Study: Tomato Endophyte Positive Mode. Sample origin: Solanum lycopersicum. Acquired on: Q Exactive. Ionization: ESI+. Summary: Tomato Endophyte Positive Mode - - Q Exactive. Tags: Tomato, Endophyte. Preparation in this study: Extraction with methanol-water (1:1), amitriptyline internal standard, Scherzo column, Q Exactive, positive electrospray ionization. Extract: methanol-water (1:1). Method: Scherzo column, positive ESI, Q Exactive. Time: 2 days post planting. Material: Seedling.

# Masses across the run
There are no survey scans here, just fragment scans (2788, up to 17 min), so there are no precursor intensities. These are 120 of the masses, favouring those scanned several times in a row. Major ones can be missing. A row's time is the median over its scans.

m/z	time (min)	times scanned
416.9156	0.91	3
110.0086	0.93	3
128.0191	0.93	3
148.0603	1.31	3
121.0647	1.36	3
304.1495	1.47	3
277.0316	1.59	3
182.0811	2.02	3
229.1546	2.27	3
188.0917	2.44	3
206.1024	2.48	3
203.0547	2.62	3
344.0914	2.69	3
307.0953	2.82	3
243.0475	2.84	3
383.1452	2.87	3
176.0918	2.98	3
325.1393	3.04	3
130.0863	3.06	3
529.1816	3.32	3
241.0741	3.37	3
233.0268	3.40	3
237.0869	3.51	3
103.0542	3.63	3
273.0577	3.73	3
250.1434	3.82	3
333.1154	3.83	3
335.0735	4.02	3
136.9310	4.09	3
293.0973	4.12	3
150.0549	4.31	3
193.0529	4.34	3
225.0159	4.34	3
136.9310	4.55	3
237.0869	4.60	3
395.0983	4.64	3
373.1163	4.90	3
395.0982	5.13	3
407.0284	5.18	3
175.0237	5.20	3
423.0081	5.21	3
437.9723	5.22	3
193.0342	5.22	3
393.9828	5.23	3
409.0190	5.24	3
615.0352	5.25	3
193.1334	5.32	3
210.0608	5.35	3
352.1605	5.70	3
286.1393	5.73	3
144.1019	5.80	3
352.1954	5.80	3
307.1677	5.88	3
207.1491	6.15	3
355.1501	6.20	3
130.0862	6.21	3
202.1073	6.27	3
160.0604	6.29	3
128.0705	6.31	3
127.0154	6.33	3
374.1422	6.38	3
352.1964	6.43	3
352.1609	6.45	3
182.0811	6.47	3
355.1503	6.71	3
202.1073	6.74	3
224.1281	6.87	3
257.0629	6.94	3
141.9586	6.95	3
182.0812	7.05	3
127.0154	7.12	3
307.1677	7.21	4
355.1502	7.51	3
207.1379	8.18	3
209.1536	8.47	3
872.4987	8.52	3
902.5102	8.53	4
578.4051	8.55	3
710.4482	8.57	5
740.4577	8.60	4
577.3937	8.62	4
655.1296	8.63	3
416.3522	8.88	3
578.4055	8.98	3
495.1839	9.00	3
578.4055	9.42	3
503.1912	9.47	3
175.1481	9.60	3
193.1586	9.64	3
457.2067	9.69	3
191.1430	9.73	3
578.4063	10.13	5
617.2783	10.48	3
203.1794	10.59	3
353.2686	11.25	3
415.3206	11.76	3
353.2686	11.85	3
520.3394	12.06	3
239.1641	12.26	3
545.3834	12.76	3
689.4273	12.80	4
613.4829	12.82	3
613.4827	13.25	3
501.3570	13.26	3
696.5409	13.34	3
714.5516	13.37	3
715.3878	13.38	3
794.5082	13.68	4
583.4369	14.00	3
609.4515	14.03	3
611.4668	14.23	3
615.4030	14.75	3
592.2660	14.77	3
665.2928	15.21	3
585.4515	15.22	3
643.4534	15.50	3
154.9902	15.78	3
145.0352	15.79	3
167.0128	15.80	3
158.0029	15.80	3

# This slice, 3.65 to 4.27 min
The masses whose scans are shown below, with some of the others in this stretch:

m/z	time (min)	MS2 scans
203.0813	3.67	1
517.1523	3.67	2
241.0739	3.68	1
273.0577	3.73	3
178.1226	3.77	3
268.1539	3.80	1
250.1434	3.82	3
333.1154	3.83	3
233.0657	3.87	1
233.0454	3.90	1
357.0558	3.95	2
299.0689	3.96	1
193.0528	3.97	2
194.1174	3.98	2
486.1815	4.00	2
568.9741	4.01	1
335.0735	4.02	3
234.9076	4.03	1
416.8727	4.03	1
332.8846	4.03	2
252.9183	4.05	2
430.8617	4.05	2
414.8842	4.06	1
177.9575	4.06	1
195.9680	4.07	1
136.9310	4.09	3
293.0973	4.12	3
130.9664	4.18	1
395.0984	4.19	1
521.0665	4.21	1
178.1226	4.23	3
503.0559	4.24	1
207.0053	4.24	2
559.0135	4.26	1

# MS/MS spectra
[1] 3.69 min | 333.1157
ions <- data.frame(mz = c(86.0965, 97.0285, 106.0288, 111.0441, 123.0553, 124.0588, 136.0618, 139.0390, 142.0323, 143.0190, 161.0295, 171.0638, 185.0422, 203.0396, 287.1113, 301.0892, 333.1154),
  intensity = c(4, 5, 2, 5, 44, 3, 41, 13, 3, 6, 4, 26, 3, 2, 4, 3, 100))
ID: Likely formula C12H22O9 ([M+Na]+, ion C12H22NaO9+).

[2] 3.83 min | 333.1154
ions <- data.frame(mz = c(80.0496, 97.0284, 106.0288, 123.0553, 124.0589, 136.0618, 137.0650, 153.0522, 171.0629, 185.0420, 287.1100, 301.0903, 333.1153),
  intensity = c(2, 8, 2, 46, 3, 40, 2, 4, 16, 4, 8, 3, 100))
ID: Likely formula C12H22O9 ([M+Na]+, ion C12H22NaO9+).

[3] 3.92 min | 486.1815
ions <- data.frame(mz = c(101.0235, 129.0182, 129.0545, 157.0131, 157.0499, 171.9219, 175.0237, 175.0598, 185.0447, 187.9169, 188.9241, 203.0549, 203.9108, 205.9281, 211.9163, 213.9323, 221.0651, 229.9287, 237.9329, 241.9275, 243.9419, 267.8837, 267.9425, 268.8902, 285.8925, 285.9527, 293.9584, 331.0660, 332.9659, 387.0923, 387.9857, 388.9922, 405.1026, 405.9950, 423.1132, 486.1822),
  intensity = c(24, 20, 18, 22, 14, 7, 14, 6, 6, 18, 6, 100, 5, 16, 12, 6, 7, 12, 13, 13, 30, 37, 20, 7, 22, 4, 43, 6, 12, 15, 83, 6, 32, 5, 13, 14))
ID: Likely formula C18H28O14 ([M+NH4]+, ion C18H32NO14+). Much of the strong signal is not assigned to this ion.

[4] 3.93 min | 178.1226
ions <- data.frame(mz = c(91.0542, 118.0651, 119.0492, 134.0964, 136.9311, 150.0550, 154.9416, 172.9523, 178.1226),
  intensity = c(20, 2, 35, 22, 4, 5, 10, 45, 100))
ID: The ion is C11H16NO+. Confidence 1.00.
Structure candidates, most likely first:
  Phenmetrazine, CC1NCCOC1c1ccccc1 as [M+H]+: 17%
  [(E)-2-(4-hydroxyphenyl)ethenyl]-trimethylazanium, C[N+](C)(C)C=Cc1ccc(O)cc1 as [M]+: 3%
  other: 80%
Fragment ions:
  91.0542 C7H7+
  118.0651 C8H8N+
  119.0492 C8H7O+
  134.0964 C9H12N+
  178.1226 precursor

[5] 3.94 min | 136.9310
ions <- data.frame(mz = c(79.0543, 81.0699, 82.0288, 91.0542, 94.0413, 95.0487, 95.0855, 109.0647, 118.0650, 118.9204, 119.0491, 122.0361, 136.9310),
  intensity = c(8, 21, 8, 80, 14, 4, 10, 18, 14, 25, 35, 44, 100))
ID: Precursor loses H2O to 118.9204.

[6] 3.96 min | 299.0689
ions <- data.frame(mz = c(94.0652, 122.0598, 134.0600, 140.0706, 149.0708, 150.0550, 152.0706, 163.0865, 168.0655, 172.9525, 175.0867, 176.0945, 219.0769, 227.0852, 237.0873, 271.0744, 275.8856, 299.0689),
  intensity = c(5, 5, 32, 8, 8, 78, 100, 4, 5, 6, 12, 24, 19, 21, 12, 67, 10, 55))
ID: Candidate ion formulas, none certain: C12H15N2O5S+, score 0.30. Precursor loses CO to 271.0744. Fragments with one fitting formula: 168.0655 C8H10NO3+, 152.0706 C8H10NO2+, 140.0706 C7H10NO2+, 94.0652 C6H8N+.

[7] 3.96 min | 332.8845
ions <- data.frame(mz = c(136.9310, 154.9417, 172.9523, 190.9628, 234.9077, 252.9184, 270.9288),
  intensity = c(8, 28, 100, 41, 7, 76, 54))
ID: Reads as inorganic or metal-containing ion. Confidence 0.80.

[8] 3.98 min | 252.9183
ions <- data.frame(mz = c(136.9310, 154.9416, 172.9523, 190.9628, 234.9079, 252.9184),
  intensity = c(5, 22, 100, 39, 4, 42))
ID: Reads as inorganic or metal-containing ion. Confidence 0.80.

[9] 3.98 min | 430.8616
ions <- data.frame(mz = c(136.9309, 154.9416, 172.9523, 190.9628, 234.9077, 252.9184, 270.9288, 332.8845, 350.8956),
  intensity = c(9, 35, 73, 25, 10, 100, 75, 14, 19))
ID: Reads as inorganic or metal-containing ion. Confidence 0.80.

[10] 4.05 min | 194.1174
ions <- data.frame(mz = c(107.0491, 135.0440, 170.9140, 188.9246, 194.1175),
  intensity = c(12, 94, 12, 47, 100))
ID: [M]+ of C11H16NO2; best candidate, uncertain: (4-carboxyphenyl)methyl-trimethylazanium, C[N+](C)(C)Cc1ccc(C(=O)O)cc1. Confidence 0.52.
Structure candidates for C11H16NO2 [M]+, most likely first:
  (4-carboxyphenyl)methyl-trimethylazanium, C[N+](C)(C)Cc1ccc(C(=O)O)cc1: 52%
  (3-carboxyphenyl)methyl-trimethylazanium, C[N+](C)(C)Cc1cccc(C(=O)O)c1: 3%
  other: 45%
Fragment ions:
  107.0491 C7H7O+
  135.0440 C8H7O2+
  194.1175 precursor

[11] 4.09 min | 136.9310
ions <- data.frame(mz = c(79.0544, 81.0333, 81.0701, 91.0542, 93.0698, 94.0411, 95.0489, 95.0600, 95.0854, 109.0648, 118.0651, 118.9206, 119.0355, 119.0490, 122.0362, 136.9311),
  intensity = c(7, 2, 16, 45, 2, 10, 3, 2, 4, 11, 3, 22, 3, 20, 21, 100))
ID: Precursor loses H2O to 118.9206.

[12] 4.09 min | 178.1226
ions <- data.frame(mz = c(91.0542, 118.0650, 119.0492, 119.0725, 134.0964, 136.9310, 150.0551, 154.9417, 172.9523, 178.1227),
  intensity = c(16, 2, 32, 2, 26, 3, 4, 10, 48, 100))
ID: Best ion formula, uncertain: C11H16NO+. Confidence 0.89.
Structure candidates for C11H16NO [M]+, most likely first:
  trimethyl(phenacyl)azanium, C[N+](C)(C)CC(=O)c1ccccc1: 10%
  (2-formylphenyl)methyl-trimethylazanium, C[N+](C)(C)Cc1ccccc1C=O: 8%
  [(E)-2-(4-hydroxyphenyl)ethenyl]-trimethylazanium, C[N+](C)(C)C=Cc1ccc(O)cc1: 8%
  trimethyl-(4-methylbenzoyl)azanium, Cc1ccc(C(=O)[N+](C)(C)C)cc1: 4%
  other: 70%
Fragment ions:
  91.0542 C7H7+
  118.0650 C8H8N+
  119.0492 C8H7O+
  134.0964 C9H12N+
  178.1227 precursor

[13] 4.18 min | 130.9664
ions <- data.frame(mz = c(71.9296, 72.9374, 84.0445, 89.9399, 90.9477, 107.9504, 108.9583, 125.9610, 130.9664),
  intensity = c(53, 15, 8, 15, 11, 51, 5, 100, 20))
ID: Reads as inorganic or metal-containing ion. Confidence 0.80.

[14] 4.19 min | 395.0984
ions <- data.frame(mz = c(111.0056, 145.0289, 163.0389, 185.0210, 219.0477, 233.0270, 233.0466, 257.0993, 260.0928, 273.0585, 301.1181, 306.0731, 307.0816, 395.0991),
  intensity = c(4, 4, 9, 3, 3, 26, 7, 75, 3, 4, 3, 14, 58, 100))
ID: Best ion formula, uncertain: C13H24NaO10S+. Confidence 0.50.
Fragment ions:
  111.0056 C3H4NaO3+
  163.0389 C9H7O3+
  233.0270 C6H10NaO8+
  257.0993 C10H18NaO6+
  273.0585 C9H14NaO8+
  307.0816 C10H20NaO7S+
  395.0991 precursor

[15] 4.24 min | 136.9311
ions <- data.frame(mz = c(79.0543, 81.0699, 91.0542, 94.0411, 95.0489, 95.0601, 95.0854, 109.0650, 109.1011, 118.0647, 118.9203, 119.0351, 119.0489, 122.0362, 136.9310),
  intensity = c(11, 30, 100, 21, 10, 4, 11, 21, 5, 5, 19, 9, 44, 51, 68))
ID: Precursor loses H2O to 118.9203.

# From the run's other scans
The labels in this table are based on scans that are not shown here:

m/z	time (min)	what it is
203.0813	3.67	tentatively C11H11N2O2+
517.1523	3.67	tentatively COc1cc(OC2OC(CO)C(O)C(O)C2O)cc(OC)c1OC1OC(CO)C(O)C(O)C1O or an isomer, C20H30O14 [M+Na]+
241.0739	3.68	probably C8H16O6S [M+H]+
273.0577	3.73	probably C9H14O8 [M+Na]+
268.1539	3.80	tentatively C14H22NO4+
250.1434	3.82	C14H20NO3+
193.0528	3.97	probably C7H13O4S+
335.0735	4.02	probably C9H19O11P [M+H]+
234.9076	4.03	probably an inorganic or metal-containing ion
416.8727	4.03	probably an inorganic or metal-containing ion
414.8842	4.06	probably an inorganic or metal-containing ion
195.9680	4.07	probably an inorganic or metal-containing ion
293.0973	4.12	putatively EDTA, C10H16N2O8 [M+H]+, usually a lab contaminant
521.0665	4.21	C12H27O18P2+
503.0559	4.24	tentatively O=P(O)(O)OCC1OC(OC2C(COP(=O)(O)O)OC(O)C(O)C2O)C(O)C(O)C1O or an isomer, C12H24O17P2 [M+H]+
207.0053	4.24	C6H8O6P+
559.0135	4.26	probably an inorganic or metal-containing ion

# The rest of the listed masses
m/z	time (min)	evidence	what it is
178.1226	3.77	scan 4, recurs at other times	C11H16NO+ (perhaps background, or a peak's tail)
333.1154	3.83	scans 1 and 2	probably C12H22O9 [M+Na]+
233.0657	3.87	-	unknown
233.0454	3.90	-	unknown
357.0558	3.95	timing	probably [M+Na]+ of the molecule that gives 335.0735 (C9H19O11P)
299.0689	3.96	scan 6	unknown
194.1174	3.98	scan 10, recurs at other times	tentatively (4-carboxyphenyl)methyl-trimethylazanium, C11H16NO2 [M]+, usually a lab contaminant (perhaps background, or a peak's tail)
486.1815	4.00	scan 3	probably C18H28O14 [M+NH4]+ (the spectrum may be mixed)
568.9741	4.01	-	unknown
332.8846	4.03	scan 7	probably an inorganic or metal-containing ion
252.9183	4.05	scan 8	probably an inorganic or metal-containing ion
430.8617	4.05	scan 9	probably an inorganic or metal-containing ion
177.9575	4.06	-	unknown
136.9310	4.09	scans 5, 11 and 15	unknown
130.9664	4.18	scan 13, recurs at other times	probably an inorganic or metal-containing ion (perhaps background, or a peak's tail)
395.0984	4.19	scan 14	tentatively C13H24NaO10S+
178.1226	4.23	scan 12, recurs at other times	tentatively C11H16NO+ (perhaps background, or a peak's tail)

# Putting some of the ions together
- At 4.02 min, 2 masses probably come from one molecule, C9H19O11P: 335.0735 [M+H]+ and 357.0558 [M+Na]+.